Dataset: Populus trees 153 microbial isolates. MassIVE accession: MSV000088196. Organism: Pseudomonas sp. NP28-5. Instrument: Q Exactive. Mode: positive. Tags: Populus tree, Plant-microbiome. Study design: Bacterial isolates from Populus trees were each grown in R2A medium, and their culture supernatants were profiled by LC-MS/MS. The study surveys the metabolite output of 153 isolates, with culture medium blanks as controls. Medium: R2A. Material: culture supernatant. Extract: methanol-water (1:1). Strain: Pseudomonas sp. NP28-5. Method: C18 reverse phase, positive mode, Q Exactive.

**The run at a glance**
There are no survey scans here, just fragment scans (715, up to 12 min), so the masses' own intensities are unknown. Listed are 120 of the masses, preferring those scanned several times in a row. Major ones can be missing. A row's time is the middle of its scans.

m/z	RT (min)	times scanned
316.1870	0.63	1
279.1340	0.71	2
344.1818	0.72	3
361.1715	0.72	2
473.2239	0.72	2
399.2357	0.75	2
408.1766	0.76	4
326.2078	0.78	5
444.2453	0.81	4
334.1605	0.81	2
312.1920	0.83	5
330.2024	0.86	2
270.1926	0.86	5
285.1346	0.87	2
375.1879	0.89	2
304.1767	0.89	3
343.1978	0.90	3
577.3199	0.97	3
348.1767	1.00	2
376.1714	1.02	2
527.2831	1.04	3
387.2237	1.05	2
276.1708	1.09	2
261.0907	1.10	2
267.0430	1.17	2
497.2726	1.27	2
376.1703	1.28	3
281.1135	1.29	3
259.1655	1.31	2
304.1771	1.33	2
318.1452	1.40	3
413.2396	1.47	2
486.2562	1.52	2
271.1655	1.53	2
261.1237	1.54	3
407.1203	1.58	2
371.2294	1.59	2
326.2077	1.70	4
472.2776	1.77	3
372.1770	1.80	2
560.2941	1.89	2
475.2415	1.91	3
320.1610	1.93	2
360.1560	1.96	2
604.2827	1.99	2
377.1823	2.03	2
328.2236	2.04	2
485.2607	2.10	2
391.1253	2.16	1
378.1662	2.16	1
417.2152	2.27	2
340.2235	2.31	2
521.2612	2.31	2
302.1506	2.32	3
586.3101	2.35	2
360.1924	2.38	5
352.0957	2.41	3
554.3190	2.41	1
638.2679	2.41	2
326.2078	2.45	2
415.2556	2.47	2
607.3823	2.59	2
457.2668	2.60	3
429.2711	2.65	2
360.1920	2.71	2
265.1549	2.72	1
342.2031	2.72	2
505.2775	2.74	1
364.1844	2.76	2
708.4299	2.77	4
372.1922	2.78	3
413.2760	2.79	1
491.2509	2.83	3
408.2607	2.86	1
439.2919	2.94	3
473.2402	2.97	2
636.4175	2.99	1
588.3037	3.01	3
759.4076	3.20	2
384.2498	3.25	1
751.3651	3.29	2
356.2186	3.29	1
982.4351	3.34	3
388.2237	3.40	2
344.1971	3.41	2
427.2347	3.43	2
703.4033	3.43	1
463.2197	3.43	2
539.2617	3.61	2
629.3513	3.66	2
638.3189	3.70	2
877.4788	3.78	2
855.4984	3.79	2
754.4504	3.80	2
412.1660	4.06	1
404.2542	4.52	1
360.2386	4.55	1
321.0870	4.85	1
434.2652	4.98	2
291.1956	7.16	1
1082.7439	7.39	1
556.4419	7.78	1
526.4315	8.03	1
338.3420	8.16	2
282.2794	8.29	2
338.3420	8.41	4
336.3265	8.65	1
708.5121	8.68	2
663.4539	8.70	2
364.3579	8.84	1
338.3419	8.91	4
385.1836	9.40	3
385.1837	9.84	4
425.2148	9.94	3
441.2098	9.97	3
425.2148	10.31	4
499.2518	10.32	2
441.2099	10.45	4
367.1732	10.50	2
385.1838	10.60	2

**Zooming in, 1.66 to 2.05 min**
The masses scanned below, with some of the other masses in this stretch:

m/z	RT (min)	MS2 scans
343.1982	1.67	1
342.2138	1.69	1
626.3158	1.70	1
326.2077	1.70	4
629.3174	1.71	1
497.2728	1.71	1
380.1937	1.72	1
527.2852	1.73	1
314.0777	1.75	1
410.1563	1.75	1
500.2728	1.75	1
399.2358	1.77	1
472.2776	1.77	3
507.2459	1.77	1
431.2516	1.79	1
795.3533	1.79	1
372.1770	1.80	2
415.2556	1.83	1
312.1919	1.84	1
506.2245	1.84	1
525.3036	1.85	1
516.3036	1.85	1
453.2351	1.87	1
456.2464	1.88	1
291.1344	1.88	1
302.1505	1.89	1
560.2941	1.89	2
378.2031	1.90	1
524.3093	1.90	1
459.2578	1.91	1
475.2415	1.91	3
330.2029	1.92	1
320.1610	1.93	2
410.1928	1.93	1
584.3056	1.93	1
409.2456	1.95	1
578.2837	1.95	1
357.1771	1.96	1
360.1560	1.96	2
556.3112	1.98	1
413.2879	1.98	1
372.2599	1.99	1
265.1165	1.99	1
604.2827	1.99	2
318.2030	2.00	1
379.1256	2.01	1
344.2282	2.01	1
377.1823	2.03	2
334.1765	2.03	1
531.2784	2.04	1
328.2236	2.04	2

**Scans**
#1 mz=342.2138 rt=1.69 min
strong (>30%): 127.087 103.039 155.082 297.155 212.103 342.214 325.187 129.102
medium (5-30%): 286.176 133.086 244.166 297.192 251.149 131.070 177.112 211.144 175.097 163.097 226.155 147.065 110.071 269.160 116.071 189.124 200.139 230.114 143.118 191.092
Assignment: Likely formula C15H27N5O4 ([M+H]+, ion C15H28N5O4+).
Peak assignments: 103.039 C4H7O3+; 110.071 C5H8N3+; 116.071 C5H10NO2+; 127.087 C6H11N2O+; 131.070 C6H11O3+; 143.118 C7H15N2O+; 147.065 C6H11O4+; 155.082 C7H11N2O2+; 163.097 C7H15O4+; 175.097 C8H15O4+; 189.124 C8H17N2O3+; 200.139 C9H18N3O2+; 211.144 C11H19N2O2+; 212.103 C9H14N3O3+; 226.155 C11H20N3O2+; 230.114 C9H16N3O4+; 244.166 C11H22N3O3+ loss of C4H6N2O; 269.160 C12H21N4O3+ loss of C3H7NO; 286.176 C13H24N3O4+ loss of C2H4N2; 297.155 C13H21N4O4+ loss of C2H7N; 297.192 C14H25N4O3+ loss of CH3NO; 325.187 C15H25N4O4+ loss of NH3; 342.214 C15H28N5O4+ precursor

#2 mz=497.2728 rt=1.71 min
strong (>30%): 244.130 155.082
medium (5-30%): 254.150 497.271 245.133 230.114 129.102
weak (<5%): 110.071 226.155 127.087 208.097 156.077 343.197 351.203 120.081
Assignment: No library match. Formula candidates: C22H37N6O7+ 0.25. Low-mass fragments fit 155.082 C7H11N2O2+.

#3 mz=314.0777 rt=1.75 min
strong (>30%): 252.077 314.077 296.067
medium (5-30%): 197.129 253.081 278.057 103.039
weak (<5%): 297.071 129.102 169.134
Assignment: Likely formula C15H11N3O5 ([M+H]+, ion C15H12N3O5+).
Peak assignments: 252.077 C14H10N3O2+ loss of CH2O3; 278.057 C15H8N3O3+ loss of 2 H2O; 296.067 C15H10N3O4+ loss of H2O; 314.077 C15H12N3O5+ precursor

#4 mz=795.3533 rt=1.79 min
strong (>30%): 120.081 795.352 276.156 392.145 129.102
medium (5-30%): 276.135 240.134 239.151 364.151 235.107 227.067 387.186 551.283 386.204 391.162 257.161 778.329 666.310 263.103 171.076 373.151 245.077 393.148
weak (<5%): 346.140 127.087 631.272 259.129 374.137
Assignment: Likely formula C34H50N8O14 ([M+H]+, ion C34H51N8O14+).
Peak assignments: 120.081 C8H10N+; 127.087 C6H11N2O+; 171.076 C7H11N2O3+; 235.107 C12H15N2O3+; 239.151 C11H19N4O2+; 240.134 C11H18N3O3+; 245.077 C9H13N2O6+; 257.161 C11H21N4O3+; 259.129 C11H19N2O5+; 263.103 C13H15N2O4+; 276.135 C14H18N3O3+; 276.156 C11H22N3O5+; 374.137 C19H16N7O2+; 386.204 C16H28N5O6+; 666.310 C29H44N7O11+; 778.329 C34H48N7O14+ loss of NH3; 795.352 C34H51N8O14+ precursor

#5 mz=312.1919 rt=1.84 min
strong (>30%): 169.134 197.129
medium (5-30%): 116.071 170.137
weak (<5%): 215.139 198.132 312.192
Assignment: [M+H]+ of C15H25N3O4; a weak lead is Pro-Val-Pro, CC(C)C(NC(=O)C1CCCN1)C(=O)N1CCCC1C(=O)O or something close to it. Likely class: Carboxylic acids and derivatives.
Peak assignments: 116.071 C5H10NO2+; 169.134 C9H17N2O+; 197.129 C10H17N2O2+; 312.192 C15H26N3O4+ precursor
Possible structures for C15H25N3O4 [M+H]+ (probability): Pro-Val-Pro, CC(C)C(NC(=O)C1CCCN1)C(=O)N1CCCC1C(=O)O 0.30; Val-pro-pro, CC(C)C(N)C(=O)N1CCCC1C(=O)N1CCCC1C(=O)O 0.11; something else 0.59

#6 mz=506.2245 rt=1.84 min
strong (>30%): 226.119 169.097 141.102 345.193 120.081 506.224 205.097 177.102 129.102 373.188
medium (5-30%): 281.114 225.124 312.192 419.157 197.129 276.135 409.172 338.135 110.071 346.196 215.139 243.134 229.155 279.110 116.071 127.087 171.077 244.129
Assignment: Likely formula C23H31N5O8 ([M+H]+, ion C23H32N5O8+).
Peak assignments: 110.071 C5H8N3+; 116.071 C5H10NO2+; 120.081 C8H10N+; 127.087 C6H11N2O+; 141.102 C7H13N2O+; 169.097 C8H13N2O2+; 171.077 C7H11N2O3+; 177.102 C10H13N2O+; 197.129 C10H17N2O2+; 205.097 C11H13N2O2+; 215.139 C10H19N2O3+; 225.124 C11H17N2O3+; 226.119 C10H16N3O3+; 229.155 C11H21N2O3+; 243.134 C11H19N2O4+; 244.129 C10H18N3O4+; 276.135 C14H18N3O3+; 279.110 C14H17NO5+•; 281.114 C13H17N2O5+; 312.192 C15H26N3O4+; 338.135 C15H20N3O6+; 345.193 C18H25N4O3+; 373.188 C19H25N4O4+; 409.172 C18H25N4O7+ loss of C5H7NO; 419.157 C19H23N4O7+ loss of C4H9NO; 506.224 C23H32N5O8+ precursor

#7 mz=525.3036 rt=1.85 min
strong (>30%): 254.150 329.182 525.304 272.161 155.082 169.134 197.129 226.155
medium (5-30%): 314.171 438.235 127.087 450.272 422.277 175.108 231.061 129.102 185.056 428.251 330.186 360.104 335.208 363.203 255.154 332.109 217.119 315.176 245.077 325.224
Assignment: Likely formula C24H40N6O7 ([M+H]+, ion C24H41N6O7+). Likely class: Polypeptides.
Peak assignments: 127.087 C6H11N2O+; 155.082 C7H11N2O2+; 169.134 C9H17N2O+; 175.108 C7H15N2O3+; 185.056 C7H9N2O4+; 197.129 C10H17N2O2+; 217.119 C9H17N2O4+; 226.155 C11H20N3O2+; 231.061 C8H11N2O6+; 245.077 C9H13N2O6+; 254.150 C12H20N3O3+; 272.161 C12H22N3O4+; 314.171 C14H24N3O5+; 329.182 C14H25N4O5+; 363.203 C18H27N4O4+; 422.277 C21H36N5O4+; 428.251 C19H34N5O6+ loss of C5H7NO; 438.235 C20H32N5O6+ loss of C4H9NO; 450.272 C22H36N5O5+ loss of C2H5NO2; 525.304 C24H41N6O7+ precursor
Possible structures for C24H40N6O7 [M+H]+ (probability): CC(C)C(NC(=O)C1CCCN1)C(=O)NCC(=O)N1CCCC1C(=O)NC(C(=O)NCC(=O)O)C(C)C (in silico) 0.21; something else 0.79

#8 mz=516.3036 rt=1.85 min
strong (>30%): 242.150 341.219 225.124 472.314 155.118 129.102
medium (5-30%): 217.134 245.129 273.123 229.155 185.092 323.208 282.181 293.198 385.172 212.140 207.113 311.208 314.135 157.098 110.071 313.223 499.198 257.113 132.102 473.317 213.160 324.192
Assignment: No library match. Formula candidates: C23H42N5O8+ 0.30. Precursor loses CO2 to 472.314. Low-mass fragments fit 157.098 C7H13N2O2+, 155.118 C8H15N2O+, 132.102 C6H14NO2+, 110.071 C5H8N3+.

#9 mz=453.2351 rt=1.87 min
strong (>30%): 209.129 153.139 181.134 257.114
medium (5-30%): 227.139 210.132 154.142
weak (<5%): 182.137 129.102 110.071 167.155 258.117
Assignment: Likely formula C21H32N4O7 ([M+H]+, ion C21H33N4O7+).
Peak assignments: 153.139 C9H17N2+; 181.134 C10H17N2O+; 209.129 C11H17N2O2+; 227.139 C11H19N2O3+; 257.114 C11H17N2O5+

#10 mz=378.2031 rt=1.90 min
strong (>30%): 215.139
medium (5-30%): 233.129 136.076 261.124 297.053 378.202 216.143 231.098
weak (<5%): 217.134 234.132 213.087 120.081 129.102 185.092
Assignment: Likely Tyr-Pro-Val, CC(C)C(NC(=O)C1CCCN1C(=O)C(N)Cc1ccc(O)cc1)C(=O)O or a close isomer (C19H27N3O5, [M+H]+). Likely class: Carboxylic acids and derivatives.
Peak assignments: 136.076 C8H10NO+; 215.139 C10H19N2O3+; 231.098 C9H15N2O5+; 233.129 C13H17N2O2+; 261.124 C14H17N2O3+; 378.202 C19H28N3O5+ precursor

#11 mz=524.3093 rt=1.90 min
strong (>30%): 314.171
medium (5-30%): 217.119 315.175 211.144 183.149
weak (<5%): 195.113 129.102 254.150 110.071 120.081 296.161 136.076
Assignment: Likely formula C25H41N5O7 ([M+H]+, ion C25H42N5O7+). Likely class: Polypeptides.
Peak assignments: 183.149 C10H19N2O+; 195.113 C10H15N2O2+; 211.144 C11H19N2O2+; 217.119 C9H17N2O4+; 314.171 C14H24N3O5+
Possible structures for C25H41N5O7 [M+H]+ (probability): CCC(C)C(NC(=O)C1CCCN1)C(=O)N1CCCC1C(=O)N1CCCC1C(=O)NC(C(=O)O)C(C)O (in silico) 0.16; CC(C)CC(NC(=O)C1CCCN1)C(=O)N1CCCC1C(=O)N1CCCC1C(=O)NC(C(=O)O)C(C)O (in silico) 0.08; something else 0.76

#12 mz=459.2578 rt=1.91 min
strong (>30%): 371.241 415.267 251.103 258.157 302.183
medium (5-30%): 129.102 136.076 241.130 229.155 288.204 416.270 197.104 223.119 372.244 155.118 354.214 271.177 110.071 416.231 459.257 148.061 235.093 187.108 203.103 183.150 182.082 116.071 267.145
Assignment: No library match. Formula: undetermined. Precursor loses CO2 to 415.267. Low-mass fragments fit 155.118 C8H15N2O+, 148.061 C5H10NO4+, 136.076 C8H10NO+, 116.071 C5H10NO2+, 110.071 C5H8N3+. Often a marker: 136.076 (tyrosine immonium); isomers are possible.

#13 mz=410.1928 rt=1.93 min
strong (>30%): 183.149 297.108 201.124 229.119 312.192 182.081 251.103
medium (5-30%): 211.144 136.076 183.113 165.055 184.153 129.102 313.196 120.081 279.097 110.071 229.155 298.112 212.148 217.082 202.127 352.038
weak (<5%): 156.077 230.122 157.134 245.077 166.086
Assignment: Likely formula C19H27N3O7 ([M+H]+, ion C19H28N3O7+).
Peak assignments: 110.071 C5H8N3+; 120.081 C8H10N+; 136.076 C8H10NO+; 156.077 C6H10N3O2+; 157.134 C8H17N2O+; 165.055 C9H9O3+; 166.086 C9H12NO2+; 182.081 C9H12NO3+; 183.113 C9H15N2O2+; 183.149 C10H19N2O+; 201.124 C9H17N2O3+; 211.144 C11H19N2O2+; 217.082 C8H13N2O5+; 229.119 C10H17N2O4+; 229.155 C11H21N2O3+; 245.077 C9H13N2O6+; 251.103 C12H15N2O4+; 279.097 C13H15N2O5+; 297.108 C13H17N2O6+; 312.192 C15H26N3O4+ loss of C4H2O3
Possible structures for C19H27N3O7 [M+H]+ (probability): Leu-Asp-Tyr, CC(C)CC(N)C(=O)NC(CC(=O)O)C(=O)NC(Cc1ccc(O)cc1)C(=O)O 0.07; Ile-Asp-Tyr, CCC(C)C(N)C(=O)NC(CC(=O)O)C(=O)NC(Cc1ccc(O)cc1)C(=O)O 0.04; something else 0.89

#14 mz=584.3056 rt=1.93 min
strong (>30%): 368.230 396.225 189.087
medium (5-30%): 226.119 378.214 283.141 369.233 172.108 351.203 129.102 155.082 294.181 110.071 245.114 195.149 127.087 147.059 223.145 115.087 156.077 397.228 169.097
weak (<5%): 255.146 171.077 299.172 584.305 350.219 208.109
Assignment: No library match. Formula candidates: C25H42N7O9+ 0.16. Low-mass fragments fit 172.108 C7H14N3O2+, 169.097 C8H13N2O2+, 156.077 C6H10N3O2+, 155.082 C7H11N2O2+, 127.087 C6H11N2O+, 115.087 C5H11N2O+, 110.071 C5H8N3+.

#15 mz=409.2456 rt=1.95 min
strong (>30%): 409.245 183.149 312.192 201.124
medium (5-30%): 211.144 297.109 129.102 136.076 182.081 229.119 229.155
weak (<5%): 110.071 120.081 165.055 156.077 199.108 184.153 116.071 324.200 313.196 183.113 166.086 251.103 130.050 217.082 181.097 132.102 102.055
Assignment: Likely formula C20H32N4O5 ([M+H]+, ion C20H33N4O5+).
Peak assignments: 110.071 C5H8N3+; 116.071 C5H10NO2+; 120.081 C8H10N+; 136.076 C8H10NO+; 156.077 C6H10N3O2+; 165.055 C9H9O3+; 182.081 C9H12NO3+; 183.149 C10H19N2O+; 199.108 C9H15N2O3+; 201.124 C9H17N2O3+; 211.144 C11H19N2O2+; 229.119 C10H17N2O4+; 229.155 C11H21N2O3+; 312.192 C15H26N3O4+ loss of C5H7NO; 409.245 C20H33N4O5+ precursor

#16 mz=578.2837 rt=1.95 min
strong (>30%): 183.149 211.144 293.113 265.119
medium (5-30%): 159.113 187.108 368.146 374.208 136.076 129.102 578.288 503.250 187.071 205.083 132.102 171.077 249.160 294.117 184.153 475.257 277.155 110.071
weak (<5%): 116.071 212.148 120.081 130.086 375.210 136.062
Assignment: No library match. Formula: undetermined. Precursor loses C2H5NO2 to 503.250. Low-mass fragments fit 171.077 C7H11N2O3+, 159.113 C7H15N2O2+, 136.076 C8H10NO+, 132.102 C6H14NO2+, 110.071 C5H8N3+. Often a marker: 136.076 (tyrosine immonium); isomers are possible.

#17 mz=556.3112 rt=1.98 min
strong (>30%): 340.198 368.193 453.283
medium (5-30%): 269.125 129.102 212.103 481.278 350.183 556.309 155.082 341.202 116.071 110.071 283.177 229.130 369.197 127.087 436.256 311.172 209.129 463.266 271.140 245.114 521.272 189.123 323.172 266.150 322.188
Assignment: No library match. Formula: undetermined. Precursor loses C2H5NO2 to 481.278. Low-mass fragments fit 155.082 C7H11N2O2+, 127.087 C6H11N2O+, 116.071 C5H10NO2+, 110.071 C5H8N3+.

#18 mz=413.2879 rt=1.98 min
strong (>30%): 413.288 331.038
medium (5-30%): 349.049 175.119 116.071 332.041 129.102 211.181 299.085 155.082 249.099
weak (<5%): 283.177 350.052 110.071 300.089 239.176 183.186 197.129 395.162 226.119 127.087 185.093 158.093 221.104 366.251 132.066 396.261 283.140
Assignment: The ion is C19H37N6O4+. A better scan would help confirm this.

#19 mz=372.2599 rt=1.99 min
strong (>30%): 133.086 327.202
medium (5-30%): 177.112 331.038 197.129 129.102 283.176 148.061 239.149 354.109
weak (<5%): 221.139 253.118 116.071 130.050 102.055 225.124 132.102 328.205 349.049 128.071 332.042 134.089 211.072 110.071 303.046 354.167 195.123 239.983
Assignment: Ion formula probably C16H38NO8+.
Peak assignments: 133.086 C6H13O3+; 177.112 C8H17O4+; 239.149 C10H23O6+; 283.176 C12H27O7+ loss of C4H11NO; 327.202 C14H31O8+ loss of C2H7N
Possible structures for C16H34O8 [M+NH4]+ (probability): CCOCCOCCOCCOCCOCCOCCOCCO 0.28; CCC(O)COCCOCCOCCOCCOCCOCCO 0.05; something else 0.67

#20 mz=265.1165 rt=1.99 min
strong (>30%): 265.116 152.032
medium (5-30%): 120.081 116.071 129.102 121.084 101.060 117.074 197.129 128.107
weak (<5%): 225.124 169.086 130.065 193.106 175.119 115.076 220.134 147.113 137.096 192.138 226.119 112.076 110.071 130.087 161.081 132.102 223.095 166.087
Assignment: Ion formula probably C11H18N2NaO4+.
Peak assignments: 101.060 C5H9O2+; 112.076 C6H10NO+; 115.076 C6H11O2+; 116.071 C5H10NO2+; 120.081 C8H10N+; 128.107 C7H14NO+; 130.065 C9H8N+; 130.087 C6H12NO2+; 132.102 C6H14NO2+; 137.096 C9H13O+; 147.113 C6H15N2O2+; 152.032 C5H7NNaO3+; 161.081 C7H13O4+; 166.087 C9H12NO2+ loss of C2H6NNaO2; 169.086 C9H13O3+ loss of C2H5N2NaO; 197.129 C10H17N2O2+ loss of CHNaO2; 223.095 C10H16NaO4+ loss of CH2N2; 225.124 C11H17N2O3+ loss of HNaO; 265.116 C11H18N2NaO4+ precursor

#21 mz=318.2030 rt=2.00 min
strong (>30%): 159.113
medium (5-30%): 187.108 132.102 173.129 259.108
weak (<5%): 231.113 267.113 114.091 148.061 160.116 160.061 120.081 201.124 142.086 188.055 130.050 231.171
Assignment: Likely formula C14H27N3O5 ([M+H]+, ion C14H28N3O5+). Likely class: Carboxylic acids and derivatives.
Peak assignments: 114.091 C6H12NO+; 132.102 C6H14NO2+; 148.061 C5H10NO4+; 159.113 C7H15N2O2+; 173.129 C8H17N2O2+; 187.108 C8H15N2O3+
Possible structures for C14H27N3O5 [M+H]+ (probability): Ser-Val-Leu, CC(C)CC(NC(=O)C(NC(=O)C(N)CO)C(C)C)C(=O)O 0.25; Ser-Val-Ile, CCC(C)C(NC(=O)C(NC(=O)C(N)CO)C(C)C)C(=O)O 0.12; something else 0.63

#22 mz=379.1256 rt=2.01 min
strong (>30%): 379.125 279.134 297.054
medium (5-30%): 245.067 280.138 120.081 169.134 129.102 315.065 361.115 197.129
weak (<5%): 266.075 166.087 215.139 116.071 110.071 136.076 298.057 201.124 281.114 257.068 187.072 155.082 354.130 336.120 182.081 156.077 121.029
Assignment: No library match. Formula: undetermined. Precursor loses H2O to 361.115. Low-mass fragments fit 169.134 C9H17N2O+, 166.087 C9H12NO2+, 136.076 C8H10NO+, 120.081 C8H10N+, 116.071 C5H10NO2+, 110.071 C5H8N3+. Often a marker: 120.081 (phenylalanine immonium); isomers are possible.

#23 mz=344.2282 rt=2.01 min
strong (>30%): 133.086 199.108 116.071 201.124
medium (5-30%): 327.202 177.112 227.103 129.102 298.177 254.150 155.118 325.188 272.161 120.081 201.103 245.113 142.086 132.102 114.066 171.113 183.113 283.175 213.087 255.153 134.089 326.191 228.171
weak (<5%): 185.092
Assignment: Ion formula probably C14H34NO8+. Another ion of the same compound would help confirm this.

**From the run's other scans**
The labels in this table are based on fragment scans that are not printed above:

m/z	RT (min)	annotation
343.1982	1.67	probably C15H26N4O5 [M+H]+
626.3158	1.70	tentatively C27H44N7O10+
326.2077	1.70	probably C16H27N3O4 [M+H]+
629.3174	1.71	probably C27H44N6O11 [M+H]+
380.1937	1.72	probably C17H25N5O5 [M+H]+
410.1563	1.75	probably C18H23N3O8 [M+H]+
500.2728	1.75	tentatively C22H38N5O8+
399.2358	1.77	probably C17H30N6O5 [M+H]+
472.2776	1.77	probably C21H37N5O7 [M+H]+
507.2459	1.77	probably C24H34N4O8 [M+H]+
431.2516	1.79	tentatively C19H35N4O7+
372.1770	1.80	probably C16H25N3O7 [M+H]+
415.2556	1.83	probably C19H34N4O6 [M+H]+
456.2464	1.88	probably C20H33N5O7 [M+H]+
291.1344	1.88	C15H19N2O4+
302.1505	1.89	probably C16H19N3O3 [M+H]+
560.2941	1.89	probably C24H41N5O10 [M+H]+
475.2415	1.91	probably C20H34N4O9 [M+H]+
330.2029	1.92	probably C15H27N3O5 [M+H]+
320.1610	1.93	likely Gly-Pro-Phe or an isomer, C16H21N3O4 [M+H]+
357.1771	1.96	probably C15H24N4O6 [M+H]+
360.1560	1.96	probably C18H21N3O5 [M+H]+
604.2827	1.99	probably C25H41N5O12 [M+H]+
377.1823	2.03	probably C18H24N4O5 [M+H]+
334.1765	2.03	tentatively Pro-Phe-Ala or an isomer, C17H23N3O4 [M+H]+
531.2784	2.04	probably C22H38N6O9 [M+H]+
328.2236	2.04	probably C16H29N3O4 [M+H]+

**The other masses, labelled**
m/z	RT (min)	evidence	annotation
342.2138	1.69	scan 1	probably C15H27N5O4 [M+H]+
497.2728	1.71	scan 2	unknown
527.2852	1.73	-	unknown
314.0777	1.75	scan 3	probably C15H11N3O5 [M+H]+
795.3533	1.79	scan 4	probably C34H50N8O14 [M+H]+
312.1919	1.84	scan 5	tentatively Pro-Val-Pro or an isomer, C15H25N3O4 [M+H]+
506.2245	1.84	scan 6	probably C23H31N5O8 [M+H]+
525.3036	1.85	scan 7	probably C24H40N6O7 [M+H]+
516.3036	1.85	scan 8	unknown
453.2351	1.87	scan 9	probably C21H32N4O7 [M+H]+
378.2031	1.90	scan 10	likely Tyr-Pro-Val or an isomer, C19H27N3O5 [M+H]+
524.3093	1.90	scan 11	probably C25H41N5O7 [M+H]+
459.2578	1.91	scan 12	unknown
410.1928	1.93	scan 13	probably C19H27N3O7 [M+H]+
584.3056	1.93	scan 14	unknown
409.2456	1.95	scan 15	probably C20H32N4O5 [M+H]+
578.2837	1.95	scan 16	unknown
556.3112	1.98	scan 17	unknown
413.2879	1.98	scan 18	probably C19H37N6O4+
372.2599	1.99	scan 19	tentatively C16H38NO8+
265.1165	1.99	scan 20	tentatively C11H18N2NaO4+
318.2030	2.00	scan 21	probably C14H27N3O5 [M+H]+
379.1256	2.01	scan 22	unknown
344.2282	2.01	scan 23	tentatively C14H34NO8+